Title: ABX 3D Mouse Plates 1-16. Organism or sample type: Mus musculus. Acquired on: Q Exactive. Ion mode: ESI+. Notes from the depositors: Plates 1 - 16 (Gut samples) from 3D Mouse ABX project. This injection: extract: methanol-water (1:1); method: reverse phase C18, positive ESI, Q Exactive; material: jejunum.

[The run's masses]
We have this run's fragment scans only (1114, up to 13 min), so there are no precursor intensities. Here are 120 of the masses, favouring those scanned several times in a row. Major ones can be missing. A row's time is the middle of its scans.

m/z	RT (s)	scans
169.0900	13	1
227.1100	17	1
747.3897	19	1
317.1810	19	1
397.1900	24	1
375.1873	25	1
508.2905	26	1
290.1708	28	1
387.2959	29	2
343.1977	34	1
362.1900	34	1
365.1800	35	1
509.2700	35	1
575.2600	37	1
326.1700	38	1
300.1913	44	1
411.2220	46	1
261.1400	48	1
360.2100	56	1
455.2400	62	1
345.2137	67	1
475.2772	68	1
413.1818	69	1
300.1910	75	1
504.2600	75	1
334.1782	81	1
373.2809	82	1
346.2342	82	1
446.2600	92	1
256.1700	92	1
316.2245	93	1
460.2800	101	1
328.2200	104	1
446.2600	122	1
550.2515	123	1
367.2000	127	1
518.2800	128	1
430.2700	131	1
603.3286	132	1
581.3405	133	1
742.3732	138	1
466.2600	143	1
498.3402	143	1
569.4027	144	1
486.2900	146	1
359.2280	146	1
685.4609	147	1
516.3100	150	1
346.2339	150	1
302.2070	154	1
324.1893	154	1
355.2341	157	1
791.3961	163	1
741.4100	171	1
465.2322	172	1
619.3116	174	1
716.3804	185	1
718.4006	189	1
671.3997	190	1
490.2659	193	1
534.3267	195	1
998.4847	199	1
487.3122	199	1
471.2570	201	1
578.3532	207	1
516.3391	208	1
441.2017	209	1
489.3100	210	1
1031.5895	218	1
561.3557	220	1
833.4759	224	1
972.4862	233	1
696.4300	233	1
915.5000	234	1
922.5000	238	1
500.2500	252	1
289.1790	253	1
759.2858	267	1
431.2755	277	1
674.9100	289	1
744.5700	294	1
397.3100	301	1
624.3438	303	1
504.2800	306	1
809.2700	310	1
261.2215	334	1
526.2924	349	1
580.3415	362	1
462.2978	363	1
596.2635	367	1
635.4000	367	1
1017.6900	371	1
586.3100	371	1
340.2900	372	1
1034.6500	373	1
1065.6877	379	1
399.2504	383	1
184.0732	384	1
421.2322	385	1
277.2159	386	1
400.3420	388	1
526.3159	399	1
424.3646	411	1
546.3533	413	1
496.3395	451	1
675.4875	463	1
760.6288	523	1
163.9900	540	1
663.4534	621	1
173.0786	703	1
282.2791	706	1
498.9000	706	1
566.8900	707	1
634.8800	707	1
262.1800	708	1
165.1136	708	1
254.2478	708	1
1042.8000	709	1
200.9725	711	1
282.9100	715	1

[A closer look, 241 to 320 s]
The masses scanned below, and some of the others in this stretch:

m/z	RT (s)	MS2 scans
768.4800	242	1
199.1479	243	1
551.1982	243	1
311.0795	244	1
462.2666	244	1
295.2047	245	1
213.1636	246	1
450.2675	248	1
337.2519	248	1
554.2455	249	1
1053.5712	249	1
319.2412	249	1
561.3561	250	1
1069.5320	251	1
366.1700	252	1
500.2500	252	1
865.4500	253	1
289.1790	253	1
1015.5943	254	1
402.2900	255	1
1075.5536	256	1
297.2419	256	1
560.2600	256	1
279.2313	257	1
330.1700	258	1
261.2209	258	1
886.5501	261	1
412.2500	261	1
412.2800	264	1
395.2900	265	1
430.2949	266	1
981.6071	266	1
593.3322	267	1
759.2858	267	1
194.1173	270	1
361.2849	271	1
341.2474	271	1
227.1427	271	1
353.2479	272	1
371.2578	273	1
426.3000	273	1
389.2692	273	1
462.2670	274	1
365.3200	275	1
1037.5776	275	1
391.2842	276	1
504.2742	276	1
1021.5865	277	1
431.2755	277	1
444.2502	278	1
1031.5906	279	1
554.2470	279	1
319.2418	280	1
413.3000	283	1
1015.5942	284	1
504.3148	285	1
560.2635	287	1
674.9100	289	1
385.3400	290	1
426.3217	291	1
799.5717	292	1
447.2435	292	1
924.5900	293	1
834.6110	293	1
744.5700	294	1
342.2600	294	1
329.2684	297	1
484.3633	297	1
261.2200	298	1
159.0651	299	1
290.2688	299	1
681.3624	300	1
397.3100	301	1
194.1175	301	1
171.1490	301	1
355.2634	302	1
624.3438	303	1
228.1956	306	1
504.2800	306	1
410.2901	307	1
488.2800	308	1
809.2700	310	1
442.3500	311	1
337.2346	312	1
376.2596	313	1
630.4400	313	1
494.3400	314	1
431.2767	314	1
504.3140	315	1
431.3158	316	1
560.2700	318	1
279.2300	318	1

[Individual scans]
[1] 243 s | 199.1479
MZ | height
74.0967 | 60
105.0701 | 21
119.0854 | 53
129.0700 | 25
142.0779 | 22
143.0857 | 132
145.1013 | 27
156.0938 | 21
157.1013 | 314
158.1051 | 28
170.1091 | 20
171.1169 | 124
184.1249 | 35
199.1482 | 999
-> The ion is C15H19+. Confidence 1.00.
Annotated peaks:
  199.1482 C15H19+ precursor
  184.1249 C14H16+•
  171.1169 C13H15+ (C2H4 lost)
  157.1013 C12H13+ (C3H6 lost)
  145.1013 C11H13+ (C4H6 lost)
  143.0857 C11H11+ (C4H8 lost)
  129.0700 C10H9+ (C5H10 lost)
  119.0854 C9H11+ (C6H8 lost)
  105.0701 C8H9+ (C7H10 lost)

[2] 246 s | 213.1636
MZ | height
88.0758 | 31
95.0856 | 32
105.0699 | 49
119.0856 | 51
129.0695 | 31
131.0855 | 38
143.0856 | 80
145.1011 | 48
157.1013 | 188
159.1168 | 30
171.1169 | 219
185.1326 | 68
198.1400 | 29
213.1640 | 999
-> The ion is C16H21+. Confidence 1.00.
Annotated peaks:
  213.1640 C16H21+ precursor
  198.1400 C15H18+•
  185.1326 C14H17+ (C2H4 lost)
  171.1169 C13H15+ (C3H6 lost)
  159.1168 C12H15+ (C4H6 lost)
  157.1013 C12H13+ (C4H8 lost)
  145.1011 C11H13+ (C5H8 lost)
  143.0856 C11H11+ (C5H10 lost)
  131.0855 C10H11+ (C6H10 lost)
  129.0695 C10H9+ (C6H12 lost)
  119.0856 C9H11+ (C7H10 lost)
  105.0699 C8H9+
  95.0856 C7H11+

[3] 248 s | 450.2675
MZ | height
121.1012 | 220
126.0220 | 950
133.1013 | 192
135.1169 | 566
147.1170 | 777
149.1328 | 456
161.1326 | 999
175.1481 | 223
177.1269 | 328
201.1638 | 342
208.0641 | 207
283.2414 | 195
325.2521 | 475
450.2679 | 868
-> The ion is C25H40NO4S+. Confidence 0.99.
Annotated peaks:
  450.2679 C25H40NO4S+ precursor
  325.2521 C23H33O+
  283.2414 C21H31+
  208.0641 C7H14NO4S+
  201.1638 C15H21+
  177.1269 C12H17O+
  175.1481 C13H19+
  161.1326 C12H17+
  149.1328 C11H17+
  147.1170 C11H15+
  135.1169 C10H15+
  133.1013 C10H13+
  126.0220 C2H8NO3S+
  121.1012 C9H13+

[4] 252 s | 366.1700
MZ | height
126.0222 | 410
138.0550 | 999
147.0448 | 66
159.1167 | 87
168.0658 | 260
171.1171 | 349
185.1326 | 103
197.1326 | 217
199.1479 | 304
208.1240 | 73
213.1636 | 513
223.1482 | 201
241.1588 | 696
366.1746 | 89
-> The ion is best explained as C22H24NO4+.
Annotated peaks:
  366.1746 C22H24NO4+ precursor
  241.1588 C17H21O+
  223.1482 C17H19+
  213.1636 C16H21+
  199.1479 C15H19+
  197.1326 C15H17+
  185.1326 C14H17+
  171.1171 C13H15+
  168.0658 C8H10NO3+
  159.1167 C12H15+
  147.0448 C9H7O2+
  138.0550 C7H8NO2+

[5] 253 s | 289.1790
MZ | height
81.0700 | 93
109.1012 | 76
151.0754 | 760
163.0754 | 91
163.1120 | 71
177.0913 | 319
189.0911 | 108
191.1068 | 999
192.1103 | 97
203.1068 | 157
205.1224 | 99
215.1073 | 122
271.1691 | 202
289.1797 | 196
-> The ion is C18H25O3+. Confidence 0.99.
Annotated peaks:
  289.1797 C18H25O3+ precursor
  271.1691 C18H23O2+ (H2O lost)
  215.1073 C14H15O2+ (C4H10O lost)
  205.1224 C13H17O2+ (C5H8O lost)
  203.1068 C13H15O2+ (C5H10O lost)
  191.1068 C12H15O2+ (C6H10O lost)
  189.0911 C12H13O2+
  177.0913 C11H13O2+
  163.1120 C11H15O+
  163.0754 C10H11O2+
  151.0754 C9H11O2+
  109.1012 C8H13+
  81.0700 C6H9+

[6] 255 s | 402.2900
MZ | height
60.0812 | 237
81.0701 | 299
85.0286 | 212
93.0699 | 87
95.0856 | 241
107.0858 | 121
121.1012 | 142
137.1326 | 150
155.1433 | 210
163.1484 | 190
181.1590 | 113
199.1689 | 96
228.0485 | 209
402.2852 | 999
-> By mass alone: 163.1484 C12H19+, 155.1433 C10H19O+, 137.1326 C10H17+, 121.1012 C9H13+, 107.0858 C8H11+, 95.0856 C7H11+, 93.0699 C7H9+, 85.0286 C4H5O2+, 81.0701 C6H9+, 60.0812 C3H10N+. Commonly read as 85.0286 (the acylcarnitine marker), though other structures fit. Formula: undetermined. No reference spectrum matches.

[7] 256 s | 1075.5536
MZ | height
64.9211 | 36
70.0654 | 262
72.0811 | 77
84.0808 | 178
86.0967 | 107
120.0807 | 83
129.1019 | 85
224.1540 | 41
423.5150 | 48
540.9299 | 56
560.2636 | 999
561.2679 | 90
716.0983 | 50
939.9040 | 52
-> By mass alone: 120.0807 C8H10N+, 86.0967 C5H12N+, 84.0808 C5H10N+, 72.0811 C4H10N+, 70.0654 C4H8N+. Commonly read as 84.0808 (lysine or pipecolate immonium), 70.0654 (proline immonium), though other structures fit. Formula: undetermined. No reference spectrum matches.

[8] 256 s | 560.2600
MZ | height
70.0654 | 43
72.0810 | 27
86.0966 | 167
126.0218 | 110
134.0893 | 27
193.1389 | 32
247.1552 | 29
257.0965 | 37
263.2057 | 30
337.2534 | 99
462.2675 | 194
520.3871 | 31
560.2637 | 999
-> By mass alone: 86.0966 C5H12N+, 72.0810 C4H10N+, 70.0654 C4H8N+. Commonly read as 86.0966 (leucine or isoleucine immonium), 70.0654 (proline immonium), though other structures fit. Formula: undetermined. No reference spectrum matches.

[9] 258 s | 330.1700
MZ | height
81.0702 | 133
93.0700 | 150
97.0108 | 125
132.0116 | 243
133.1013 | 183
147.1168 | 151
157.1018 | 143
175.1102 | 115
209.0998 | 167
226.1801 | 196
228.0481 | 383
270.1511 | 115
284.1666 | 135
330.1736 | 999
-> By mass alone: 157.1018 C12H13+, 147.1168 C11H15+, 133.1013 C10H13+, 93.0700 C7H9+, 81.0702 C6H9+. Formula: undetermined. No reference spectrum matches.

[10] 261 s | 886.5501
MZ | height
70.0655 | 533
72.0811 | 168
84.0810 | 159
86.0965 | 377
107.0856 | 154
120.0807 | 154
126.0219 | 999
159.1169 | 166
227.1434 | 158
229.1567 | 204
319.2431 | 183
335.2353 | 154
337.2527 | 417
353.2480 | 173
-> By mass alone: 159.1169 C12H15+, 120.0807 C8H10N+, 107.0856 C8H11+, 86.0965 C5H12N+, 84.0810 C5H10N+, 72.0811 C4H10N+, 70.0655 C4H8N+. Commonly read as 120.0807 (phenylalanine immonium), 86.0965 (leucine or isoleucine immonium), 84.0810 (lysine or pipecolate immonium), though other structures fit. Formula: undetermined. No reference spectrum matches.

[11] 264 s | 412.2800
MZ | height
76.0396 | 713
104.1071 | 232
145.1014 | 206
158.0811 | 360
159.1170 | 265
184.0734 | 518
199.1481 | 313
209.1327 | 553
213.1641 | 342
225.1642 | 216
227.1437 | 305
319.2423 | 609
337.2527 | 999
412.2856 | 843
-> By mass alone: 159.1170 C12H15+, 158.0811 C7H12NO3+, 145.1014 C11H13+, 104.1071 C5H14NO+, 76.0396 C2H6NO2+. Commonly read as 104.1071 (choline), though other structures fit. Formula: undetermined. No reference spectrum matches.

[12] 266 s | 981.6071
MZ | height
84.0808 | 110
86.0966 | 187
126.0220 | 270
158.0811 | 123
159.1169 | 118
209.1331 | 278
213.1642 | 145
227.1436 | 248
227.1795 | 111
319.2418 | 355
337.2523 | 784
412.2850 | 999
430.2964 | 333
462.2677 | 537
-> By mass alone: 159.1169 C12H15+, 158.0811 C7H12NO3+, 86.0966 C5H12N+, 84.0808 C5H10N+. Commonly read as 86.0966 (leucine or isoleucine immonium), though other structures fit. Formula: undetermined. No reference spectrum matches.

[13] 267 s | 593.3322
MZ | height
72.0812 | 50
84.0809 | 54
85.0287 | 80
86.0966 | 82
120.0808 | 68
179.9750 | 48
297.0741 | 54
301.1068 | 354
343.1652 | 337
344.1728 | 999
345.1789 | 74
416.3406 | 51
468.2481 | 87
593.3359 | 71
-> Ion C33H45N4O6+, likely [M+H]+ of C33H44N4O6; structure open. Confidence 0.70. Likely class: Tetrapyrroles and derivatives.
Structure candidates for C33H44N4O6 [M+H]+, most likely first:
  16% CCC1=C(C)C(Cc2[nH]c(C=C3N=C(CC4NC(=O)C(C)C4CC)C(C)=C3CCC(=O)O)c(CCC(=O)O)c2C)NC1=O (in silico)
  84% none of these
Annotated peaks:
  593.3359 C33H45N4O6+ precursor
  468.2481 C26H34N3O5+
  344.1728 C19H24N2O4+•
  343.1652 C19H23N2O4+
  301.1068 C17H17O5+
  120.0808 C8H10N+
  86.0966 C5H12N+
  85.0287 C4H5O2+
  84.0809 C5H10N+
  72.0812 C4H10N+

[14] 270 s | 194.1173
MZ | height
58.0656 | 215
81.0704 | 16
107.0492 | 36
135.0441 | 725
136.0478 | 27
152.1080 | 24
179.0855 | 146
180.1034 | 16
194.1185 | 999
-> [M]+ of C11H16NO2; best candidate, uncertain: (4-carboxyphenyl)methyl-trimethylazanium, C[N+](C)(C)Cc1ccc(C(=O)O)cc1. Confidence 0.56.
Structure candidates for C11H16NO2 [M]+, most likely first:
  56% (4-carboxyphenyl)methyl-trimethylazanium, C[N+](C)(C)Cc1ccc(C(=O)O)cc1
  6% (3-carboxyphenyl)methyl-trimethylazanium, C[N+](C)(C)Cc1cccc(C(=O)O)c1
  38% none of these
Annotated peaks:
  194.1185 C11H16NO2+ precursor
  135.0441 C8H7O2+ (C3H9N lost)
  107.0492 C7H7O+ (C4H9NO lost)
  58.0656 C3H8N+

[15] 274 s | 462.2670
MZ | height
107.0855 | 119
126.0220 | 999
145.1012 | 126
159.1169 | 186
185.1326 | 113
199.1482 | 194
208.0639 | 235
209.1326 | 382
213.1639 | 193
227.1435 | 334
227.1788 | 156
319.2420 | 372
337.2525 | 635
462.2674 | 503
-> Best ion formula, uncertain: C26H40NO4S+. Confidence 0.64.
Annotated peaks:
  462.2674 C26H40NO4S+ precursor
  337.2525 C24H33O+
  319.2420 C24H31+
  227.1788 C17H23+
  227.1435 C16H19O+
  213.1639 C16H21+
  209.1326 C16H17+
  208.0639 C7H14NO4S+
  199.1482 C15H19+
  185.1326 C14H17+
  159.1169 C12H15+
  145.1012 C11H13+
  126.0220 C2H8NO3S+
  107.0855 C8H11+

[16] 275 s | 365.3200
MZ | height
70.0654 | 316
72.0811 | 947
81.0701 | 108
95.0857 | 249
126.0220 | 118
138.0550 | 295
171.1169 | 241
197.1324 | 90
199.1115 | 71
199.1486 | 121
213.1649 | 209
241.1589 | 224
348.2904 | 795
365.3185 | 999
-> By mass alone: 171.1169 C13H15+, 138.0550 C7H8NO2+, 95.0857 C7H11+, 81.0701 C6H9+, 72.0811 C4H10N+, 70.0654 C4H8N+. Commonly read as 70.0654 (proline immonium), though other structures fit. Formula: undetermined. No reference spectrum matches.

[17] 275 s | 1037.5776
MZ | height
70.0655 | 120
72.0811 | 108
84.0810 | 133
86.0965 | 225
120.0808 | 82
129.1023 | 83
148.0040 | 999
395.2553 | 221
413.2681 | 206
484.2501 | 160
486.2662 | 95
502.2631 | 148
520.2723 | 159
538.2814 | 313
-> By mass alone: 120.0808 C8H10N+, 86.0965 C5H12N+, 84.0810 C5H10N+, 72.0811 C4H10N+, 70.0655 C4H8N+. Commonly read as 86.0965 (leucine or isoleucine immonium), though other structures fit. Formula: undetermined. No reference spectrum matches.

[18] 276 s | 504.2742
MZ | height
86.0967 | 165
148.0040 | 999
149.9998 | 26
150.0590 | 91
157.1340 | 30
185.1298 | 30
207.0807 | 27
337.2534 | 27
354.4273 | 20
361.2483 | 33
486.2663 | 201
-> Best ion formula, uncertain: C26H43NNaO5S+. Confidence 0.78. Likely class: Steroids and steroid derivatives.
Structure candidates for C26H43NO5S [M+Na]+, most likely first:
  17% CC(CCC(=O)NCCS(=O)(=O)O)C1CCC2C3CC=C4CC(O)CCC4(C)C3CCC12C
  83% none of these
Annotated peaks:
  486.2663 C26H41NNaO4S+ (H2O lost)
  150.0590 C5H12NO2S+
  86.0967 C5H12N+

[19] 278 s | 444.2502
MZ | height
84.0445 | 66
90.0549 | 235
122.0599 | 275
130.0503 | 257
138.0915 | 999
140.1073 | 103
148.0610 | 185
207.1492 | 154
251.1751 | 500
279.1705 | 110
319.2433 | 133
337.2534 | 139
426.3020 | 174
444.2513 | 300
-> By mass alone: 140.1073 C8H14NO+, 138.0915 C8H12NO+, 130.0503 C5H8NO3+, 122.0599 C7H8NO+, 90.0549 C3H8NO2+, 84.0445 C4H6NO+. Formula: undetermined. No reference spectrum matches.

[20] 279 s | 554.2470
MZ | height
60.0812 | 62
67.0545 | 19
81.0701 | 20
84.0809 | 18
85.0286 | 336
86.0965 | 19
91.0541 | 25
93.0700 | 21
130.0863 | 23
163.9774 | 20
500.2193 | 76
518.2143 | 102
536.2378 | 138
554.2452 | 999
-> Precursor loses H2O to 536.2378. By mass alone: 130.0863 C6H12NO2+, 93.0700 C7H9+, 91.0541 C7H7+, 86.0965 C5H12N+, 85.0286 C4H5O2+, 84.0809 C5H10N+, 81.0701 C6H9+, 67.0545 C5H7+, 60.0812 C3H10N+. Commonly read as 85.0286 (the acylcarnitine marker), though other structures fit. Formula: undetermined. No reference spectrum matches.

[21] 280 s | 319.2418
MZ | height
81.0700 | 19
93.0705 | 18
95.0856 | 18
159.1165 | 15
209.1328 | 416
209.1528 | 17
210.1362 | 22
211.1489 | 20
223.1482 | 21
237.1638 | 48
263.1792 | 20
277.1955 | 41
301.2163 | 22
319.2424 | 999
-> Best ion formula, uncertain: C24H31+. Confidence 0.69.
Annotated peaks:
  319.2424 C24H31+ precursor
  277.1955 C21H25+ (C3H6 lost)
  263.1792 C20H23+ (C4H8 lost)
  237.1638 C18H21+ (C6H10 lost)
  223.1482 C17H19+ (C7H12 lost)
  211.1489 C16H19+
  209.1328 C16H17+
  95.0856 C7H11+
  93.0705 C7H9+
  81.0700 C6H9+

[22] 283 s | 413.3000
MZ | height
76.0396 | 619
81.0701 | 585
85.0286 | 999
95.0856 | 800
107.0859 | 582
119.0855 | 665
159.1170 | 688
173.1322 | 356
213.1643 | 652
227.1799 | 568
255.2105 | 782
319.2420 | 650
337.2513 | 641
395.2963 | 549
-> Best ion formula, uncertain: C22H41N2O5+. Another ion of the same compound would help confirm this. Confidence 0.54.
Annotated peaks:
  255.2105 C19H27+
  227.1799 C17H23+
  213.1643 C16H21+
  173.1322 C13H17+
  159.1170 C12H15+
  119.0855 C9H11+
  107.0859 C8H11+
  95.0856 C7H11+
  85.0286 C4H5O2+
  81.0701 C6H9+
  76.0396 C2H6NO2+

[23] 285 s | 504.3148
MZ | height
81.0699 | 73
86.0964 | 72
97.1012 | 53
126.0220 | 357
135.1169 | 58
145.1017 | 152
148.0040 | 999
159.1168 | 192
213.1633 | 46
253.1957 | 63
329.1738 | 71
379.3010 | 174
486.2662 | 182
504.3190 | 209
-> By mass alone: 159.1168 C12H15+, 145.1017 C11H13+, 135.1169 C10H15+, 97.1012 C7H13+, 86.0964 C5H12N+, 81.0699 C6H9+. Formula: undetermined. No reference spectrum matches.

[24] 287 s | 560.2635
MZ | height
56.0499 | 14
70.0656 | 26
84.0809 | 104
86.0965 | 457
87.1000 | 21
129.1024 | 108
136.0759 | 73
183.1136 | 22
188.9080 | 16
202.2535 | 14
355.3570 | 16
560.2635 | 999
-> By mass alone: 136.0759 C8H10NO+, 86.0965 C5H12N+, 84.0809 C5H10N+, 70.0656 C4H8N+. Commonly read as 136.0759 (tyrosine immonium), 86.0965 (leucine or isoleucine immonium), 84.0809 (lysine or pipecolate immonium), though other structures fit. Formula: undetermined. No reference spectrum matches.

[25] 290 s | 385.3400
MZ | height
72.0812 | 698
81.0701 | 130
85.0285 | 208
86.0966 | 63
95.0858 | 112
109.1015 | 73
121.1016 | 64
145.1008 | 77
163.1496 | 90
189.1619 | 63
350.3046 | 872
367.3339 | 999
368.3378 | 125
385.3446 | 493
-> Ion C22H45N2O3+, likely [M+H]+ of C22H44N2O3; structure open. Confidence 0.93.
Annotated peaks:
  385.3446 C22H45N2O3+ precursor
  350.3046 C22H40NO2+ (H2O + NH3 lost)
  145.1008 C11H13+
  121.1016 C9H13+
  109.1015 C8H13+
  95.0858 C7H11+
  86.0966 C5H12N+
  85.0285 C4H5O2+
  81.0701 C6H9+
  72.0812 C4H10N+

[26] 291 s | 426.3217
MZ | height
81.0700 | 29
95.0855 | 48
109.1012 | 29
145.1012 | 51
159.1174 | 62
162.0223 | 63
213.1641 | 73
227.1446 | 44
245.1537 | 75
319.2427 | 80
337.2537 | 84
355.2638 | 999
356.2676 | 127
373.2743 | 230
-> Level 2: cholic acid | C24H40O5 | [M+NH4]+ | CC(CCC(=O)O)C1CCC2C3C(O)CC4CC(O)CCC4(C)C3CC(O)C12C. Class: Lipids and lipid-like molecules / Steroids and steroid derivatives.
Annotated peaks:
  373.2743 C24H37O3+ (2 H2O + NH3 lost)
  355.2638 C24H35O2+
  337.2537 C24H33O+
  213.1641 C16H21+
  159.1174 C12H15+
  145.1012 C11H13+
  109.1012 C8H13+
  95.0855 C7H11+
  81.0700 C6H9+

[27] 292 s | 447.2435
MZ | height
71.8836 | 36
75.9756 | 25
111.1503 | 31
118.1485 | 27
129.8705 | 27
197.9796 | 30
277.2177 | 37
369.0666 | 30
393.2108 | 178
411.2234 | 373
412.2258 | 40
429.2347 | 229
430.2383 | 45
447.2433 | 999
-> Best ion formula, uncertain: C28H32FN2O2+. A better scan would help confirm this. Confidence 0.81.
Annotated peaks:
  447.2433 C28H32FN2O2+ precursor
  429.2347 C28H30FN2O+ (H2O lost)
  411.2234 C28H28FN2+ (2 H2O lost)
  393.2108 C25H28FNO2+•

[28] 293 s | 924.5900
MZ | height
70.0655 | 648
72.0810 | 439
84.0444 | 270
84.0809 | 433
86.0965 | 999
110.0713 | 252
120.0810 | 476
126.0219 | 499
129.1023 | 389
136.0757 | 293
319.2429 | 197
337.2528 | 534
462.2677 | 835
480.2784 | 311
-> By mass alone: 136.0757 C8H10NO+, 120.0810 C8H10N+, 110.0713 C5H8N3+, 86.0965 C5H12N+, 84.0809 C5H10N+, 84.0444 C4H6NO+, 72.0810 C4H10N+, 70.0655 C4H8N+. Commonly read as 136.0757 (tyrosine immonium), 120.0810 (phenylalanine immonium), 110.0713 (histidine immonium), though other structures fit. Formula: undetermined. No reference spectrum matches.

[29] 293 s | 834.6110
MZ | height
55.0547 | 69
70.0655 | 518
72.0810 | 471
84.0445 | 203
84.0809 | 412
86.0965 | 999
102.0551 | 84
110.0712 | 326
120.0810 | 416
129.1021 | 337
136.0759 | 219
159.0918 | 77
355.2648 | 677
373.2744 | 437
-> Elutes with scan 26, and together they fit one molecule, C24H40O5, as [M+NH4]+ there and [2M+NH4]+ here. The ion is then C48H84NO10+.
Annotated peaks:
  373.2744 C24H37O3+
  355.2648 C24H35O2+
  136.0759 C8H10NO+
  120.0810 C8H10N+
  102.0551 C4H8NO2+
  86.0965 C5H12N+
  84.0809 C5H10N+
  84.0445 C4H6NO+
  72.0810 C4H10N+
  70.0655 C4H8N+
  55.0547 C4H7+

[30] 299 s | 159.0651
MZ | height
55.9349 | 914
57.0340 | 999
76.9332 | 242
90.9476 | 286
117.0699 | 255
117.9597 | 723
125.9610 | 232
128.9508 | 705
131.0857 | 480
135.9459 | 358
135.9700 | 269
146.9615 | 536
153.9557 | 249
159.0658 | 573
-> Ion C7H11O4+, likely [M+H]+ of C7H10O4; structure open.

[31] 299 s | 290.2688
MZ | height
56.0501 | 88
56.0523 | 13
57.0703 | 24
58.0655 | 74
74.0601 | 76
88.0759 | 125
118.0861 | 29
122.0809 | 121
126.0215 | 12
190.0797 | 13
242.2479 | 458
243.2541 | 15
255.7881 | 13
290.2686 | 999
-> Ion C16H36NO3+, likely [M+H]+ of C16H35NO3; structure open. Confidence 0.89. Likely class: Organonitrogen compounds.
Structure candidates for C16H35NO3 [M+H]+, most likely first:
  49% N,N-bis(2-hydroxyethyl)dodecan-1-amine oxide, CCCCCCCCCCCC[N+]([O-])(CCO)CCO
  51% none of these
Annotated peaks:
  290.2686 C16H36NO3+ precursor
  242.2479 C15H32NO+ (CH4O2 lost)
  122.0809 C4H12NO3+
  118.0861 C5H12NO2+
  88.0759 C4H10NO+
  74.0601 C3H8NO+
  58.0655 C3H8N+
  57.0703 C4H9+
  56.0501 C3H6N+

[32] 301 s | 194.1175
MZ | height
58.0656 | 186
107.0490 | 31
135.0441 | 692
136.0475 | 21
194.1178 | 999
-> [M]+ of C11H16NO2; best candidate, uncertain: (4-carboxyphenyl)methyl-trimethylazanium, C[N+](C)(C)Cc1ccc(C(=O)O)cc1. Confidence 0.58.
Structure candidates for C11H16NO2 [M]+, most likely first:
  58% (4-carboxyphenyl)methyl-trimethylazanium, C[N+](C)(C)Cc1ccc(C(=O)O)cc1
  6% (3-carboxyphenyl)methyl-trimethylazanium, C[N+](C)(C)Cc1cccc(C(=O)O)c1
  36% none of these
Annotated peaks:
  194.1178 C11H16NO2+ precursor
  135.0441 C8H7O2+ (C3H9N lost)
  107.0490 C7H7O+ (C4H9NO lost)
  58.0656 C3H8N+

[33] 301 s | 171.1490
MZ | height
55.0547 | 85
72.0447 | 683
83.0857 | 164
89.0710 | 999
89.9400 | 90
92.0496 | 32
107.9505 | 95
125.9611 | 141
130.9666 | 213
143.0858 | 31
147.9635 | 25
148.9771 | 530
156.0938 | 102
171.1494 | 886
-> [M+H]+ of C9H18N2O; a weak lead is 3-Cyclohexyl-1,1-dimethylurea, CN(C)C(=O)NC1CCCCC1 or something close to it. Confidence 0.64.
Structure candidates for C9H18N2O [M+H]+, most likely first:
  35% 3-Cyclohexyl-1,1-dimethylurea, CN(C)C(=O)NC1CCCCC1
  65% none of these
Annotated peaks:
  171.1494 C9H19N2O+ precursor
  89.0710 C3H9N2O+ (C6H10 lost)
  83.0857 C6H11+ (C3H8N2O lost)
  72.0447 C3H6NO+ (C6H13N lost)
  55.0547 C4H7+

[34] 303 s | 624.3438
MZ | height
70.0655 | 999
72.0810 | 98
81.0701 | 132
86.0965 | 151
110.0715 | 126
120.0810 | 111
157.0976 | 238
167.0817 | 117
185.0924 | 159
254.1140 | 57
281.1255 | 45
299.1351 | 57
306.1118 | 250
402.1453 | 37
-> By mass alone: 167.0817 C8H11N2O2+, 157.0976 C7H13N2O2+, 120.0810 C8H10N+, 110.0715 C5H8N3+, 86.0965 C5H12N+, 81.0701 C6H9+, 72.0810 C4H10N+, 70.0655 C4H8N+. Commonly read as 86.0965 (leucine or isoleucine immonium), 70.0655 (proline immonium), though other structures fit. Formula: undetermined. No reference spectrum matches.

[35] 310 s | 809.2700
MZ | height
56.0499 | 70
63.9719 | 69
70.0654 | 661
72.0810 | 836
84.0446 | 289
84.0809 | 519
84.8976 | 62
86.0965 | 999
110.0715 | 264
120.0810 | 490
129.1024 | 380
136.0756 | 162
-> By mass alone: 136.0756 C8H10NO+, 120.0810 C8H10N+, 110.0715 C5H8N3+, 86.0965 C5H12N+, 84.0809 C5H10N+, 84.0446 C4H6NO+, 72.0810 C4H10N+, 70.0654 C4H8N+, 56.0499 C3H6N+. Commonly read as 136.0756 (tyrosine immonium), 120.0810 (phenylalanine immonium), 110.0715 (histidine immonium), though other structures fit. Formula: undetermined. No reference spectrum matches.

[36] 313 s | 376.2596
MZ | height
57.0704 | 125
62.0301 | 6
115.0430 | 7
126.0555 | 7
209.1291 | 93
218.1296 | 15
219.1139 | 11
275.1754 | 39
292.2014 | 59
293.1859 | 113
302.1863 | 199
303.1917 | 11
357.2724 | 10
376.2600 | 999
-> Likely CC(C)(C)C(=O)Nc1cc(NC(=O)C(C)(C)C)cc(NC(=O)C(C)(C)C)c1 (C21H33N3O3, [M+H]+). Confidence 0.75. Likely class: Benzene and substituted derivatives.
Structure candidates for C21H33N3O3 [M+H]+, most likely first:
  75% CC(C)(C)C(=O)Nc1cc(NC(=O)C(C)(C)C)cc(NC(=O)C(C)(C)C)c1
  25% none of these
Annotated peaks:
  376.2600 C21H34N3O3+ precursor
  302.1863 C17H24N3O2+ (C4H10O lost)
  293.1859 C16H25N2O3+ (C5H9N lost)
  292.2014 C16H26N3O2+ (C5H8O lost)
  275.1754 C16H23N2O2+
  219.1139 C12H15N2O2+
  218.1296 C12H16N3O+
  209.1291 C11H17N2O2+
  57.0704 C4H9+

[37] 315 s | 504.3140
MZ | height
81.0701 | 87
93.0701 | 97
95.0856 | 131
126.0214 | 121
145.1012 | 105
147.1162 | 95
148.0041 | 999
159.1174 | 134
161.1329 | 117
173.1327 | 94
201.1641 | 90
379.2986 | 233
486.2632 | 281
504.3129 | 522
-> By mass alone: 173.1327 C13H17+, 161.1329 C12H17+, 159.1174 C12H15+, 145.1012 C11H13+, 95.0856 C7H11+, 93.0701 C7H9+, 81.0701 C6H9+. Formula: undetermined. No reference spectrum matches.

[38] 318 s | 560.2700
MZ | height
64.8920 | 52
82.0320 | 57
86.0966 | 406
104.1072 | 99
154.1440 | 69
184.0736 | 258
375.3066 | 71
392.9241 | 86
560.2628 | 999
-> By mass alone: 104.1072 C5H14NO+, 86.0966 C5H12N+. Commonly read as 104.1072 (choline), though other structures fit. Formula: undetermined. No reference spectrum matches.

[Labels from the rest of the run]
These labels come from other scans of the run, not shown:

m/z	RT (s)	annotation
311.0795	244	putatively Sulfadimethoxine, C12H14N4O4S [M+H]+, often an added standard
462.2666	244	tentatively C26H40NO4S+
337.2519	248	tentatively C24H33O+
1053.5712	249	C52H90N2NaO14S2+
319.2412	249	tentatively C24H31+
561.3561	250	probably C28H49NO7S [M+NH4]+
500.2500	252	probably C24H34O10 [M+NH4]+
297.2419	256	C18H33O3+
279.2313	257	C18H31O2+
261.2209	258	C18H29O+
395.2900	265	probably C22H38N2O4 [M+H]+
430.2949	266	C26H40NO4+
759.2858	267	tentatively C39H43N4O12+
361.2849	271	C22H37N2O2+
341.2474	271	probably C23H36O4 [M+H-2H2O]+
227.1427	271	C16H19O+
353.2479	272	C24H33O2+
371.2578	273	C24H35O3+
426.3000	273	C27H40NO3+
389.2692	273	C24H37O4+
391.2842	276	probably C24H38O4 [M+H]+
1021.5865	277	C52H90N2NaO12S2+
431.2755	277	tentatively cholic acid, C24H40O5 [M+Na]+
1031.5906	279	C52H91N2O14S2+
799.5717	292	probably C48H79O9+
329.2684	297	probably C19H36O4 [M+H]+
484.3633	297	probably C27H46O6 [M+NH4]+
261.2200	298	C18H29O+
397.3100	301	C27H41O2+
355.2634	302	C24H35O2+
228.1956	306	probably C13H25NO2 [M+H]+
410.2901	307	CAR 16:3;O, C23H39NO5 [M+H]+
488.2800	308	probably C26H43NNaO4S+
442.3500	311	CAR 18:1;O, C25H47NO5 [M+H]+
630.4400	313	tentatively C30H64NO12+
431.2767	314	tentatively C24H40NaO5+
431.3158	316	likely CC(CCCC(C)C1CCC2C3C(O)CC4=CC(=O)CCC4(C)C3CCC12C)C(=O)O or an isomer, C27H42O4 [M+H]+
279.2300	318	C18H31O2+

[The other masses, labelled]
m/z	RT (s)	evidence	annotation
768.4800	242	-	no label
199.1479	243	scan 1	C15H19+
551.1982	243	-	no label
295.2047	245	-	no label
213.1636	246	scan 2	C16H21+
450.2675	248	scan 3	C25H40NO4S+
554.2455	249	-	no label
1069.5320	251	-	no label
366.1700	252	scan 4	C22H24NO4+
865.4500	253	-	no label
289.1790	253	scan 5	C18H25O3+
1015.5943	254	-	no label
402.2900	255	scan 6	no label
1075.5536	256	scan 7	no label
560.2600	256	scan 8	no label
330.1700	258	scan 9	no label
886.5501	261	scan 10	no label
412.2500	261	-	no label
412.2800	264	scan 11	no label
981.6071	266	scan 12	no label
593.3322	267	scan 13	probably C33H44N4O6 [M+H]+
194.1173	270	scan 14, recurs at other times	tentatively (4-carboxyphenyl)methyl-trimethylazanium, C11H16NO2 [M]+, usually a lab contaminant (perhaps background, or a peak's tail)
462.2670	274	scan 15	tentatively C26H40NO4S+
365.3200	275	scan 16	no label
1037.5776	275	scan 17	no label
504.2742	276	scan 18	tentatively C26H43NNaO5S+
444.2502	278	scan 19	no label
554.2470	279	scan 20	no label
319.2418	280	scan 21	tentatively C24H31+
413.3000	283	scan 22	tentatively C22H41N2O5+
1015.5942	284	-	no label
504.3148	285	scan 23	no label
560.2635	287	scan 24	no label
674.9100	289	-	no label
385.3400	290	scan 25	probably C22H44N2O3 [M+H]+
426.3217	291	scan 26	putatively cholic acid, C24H40O5 [M+NH4]+
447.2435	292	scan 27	tentatively C28H32FN2O2+
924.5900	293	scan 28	no label
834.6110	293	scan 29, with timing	probably [2M+NH4]+ of the molecule that gives 426.3217 (putatively cholic acid)
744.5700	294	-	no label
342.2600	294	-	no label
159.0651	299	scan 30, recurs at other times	probably C7H10O4 [M+H]+ (perhaps background, or a peak's tail)
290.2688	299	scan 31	probably C16H35NO3 [M+H]+
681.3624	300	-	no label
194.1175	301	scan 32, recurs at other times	tentatively (4-carboxyphenyl)methyl-trimethylazanium, C11H16NO2 [M]+, usually a lab contaminant (perhaps background, or a peak's tail)
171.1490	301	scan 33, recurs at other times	tentatively 3-Cyclohexyl-1,1-dimethylurea or an isomer, C9H18N2O [M+H]+ (perhaps background, or a peak's tail)
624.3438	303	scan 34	no label
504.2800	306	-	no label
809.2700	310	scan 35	no label
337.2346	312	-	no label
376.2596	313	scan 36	likely CC(C)(C)C(=O)Nc1cc(NC(=O)C(C)(C)C)cc(NC(=O)C(C)(C)C)c1, C21H33N3O3 [M+H]+, usually a lab contaminant
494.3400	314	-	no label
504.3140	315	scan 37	no label
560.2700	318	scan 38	no label

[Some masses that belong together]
- At 291 s, 2 masses probably come from one molecule, putatively cholic acid (C24H40O5): 426.3217 [M+NH4]+ and 834.6110 [2M+NH4]+.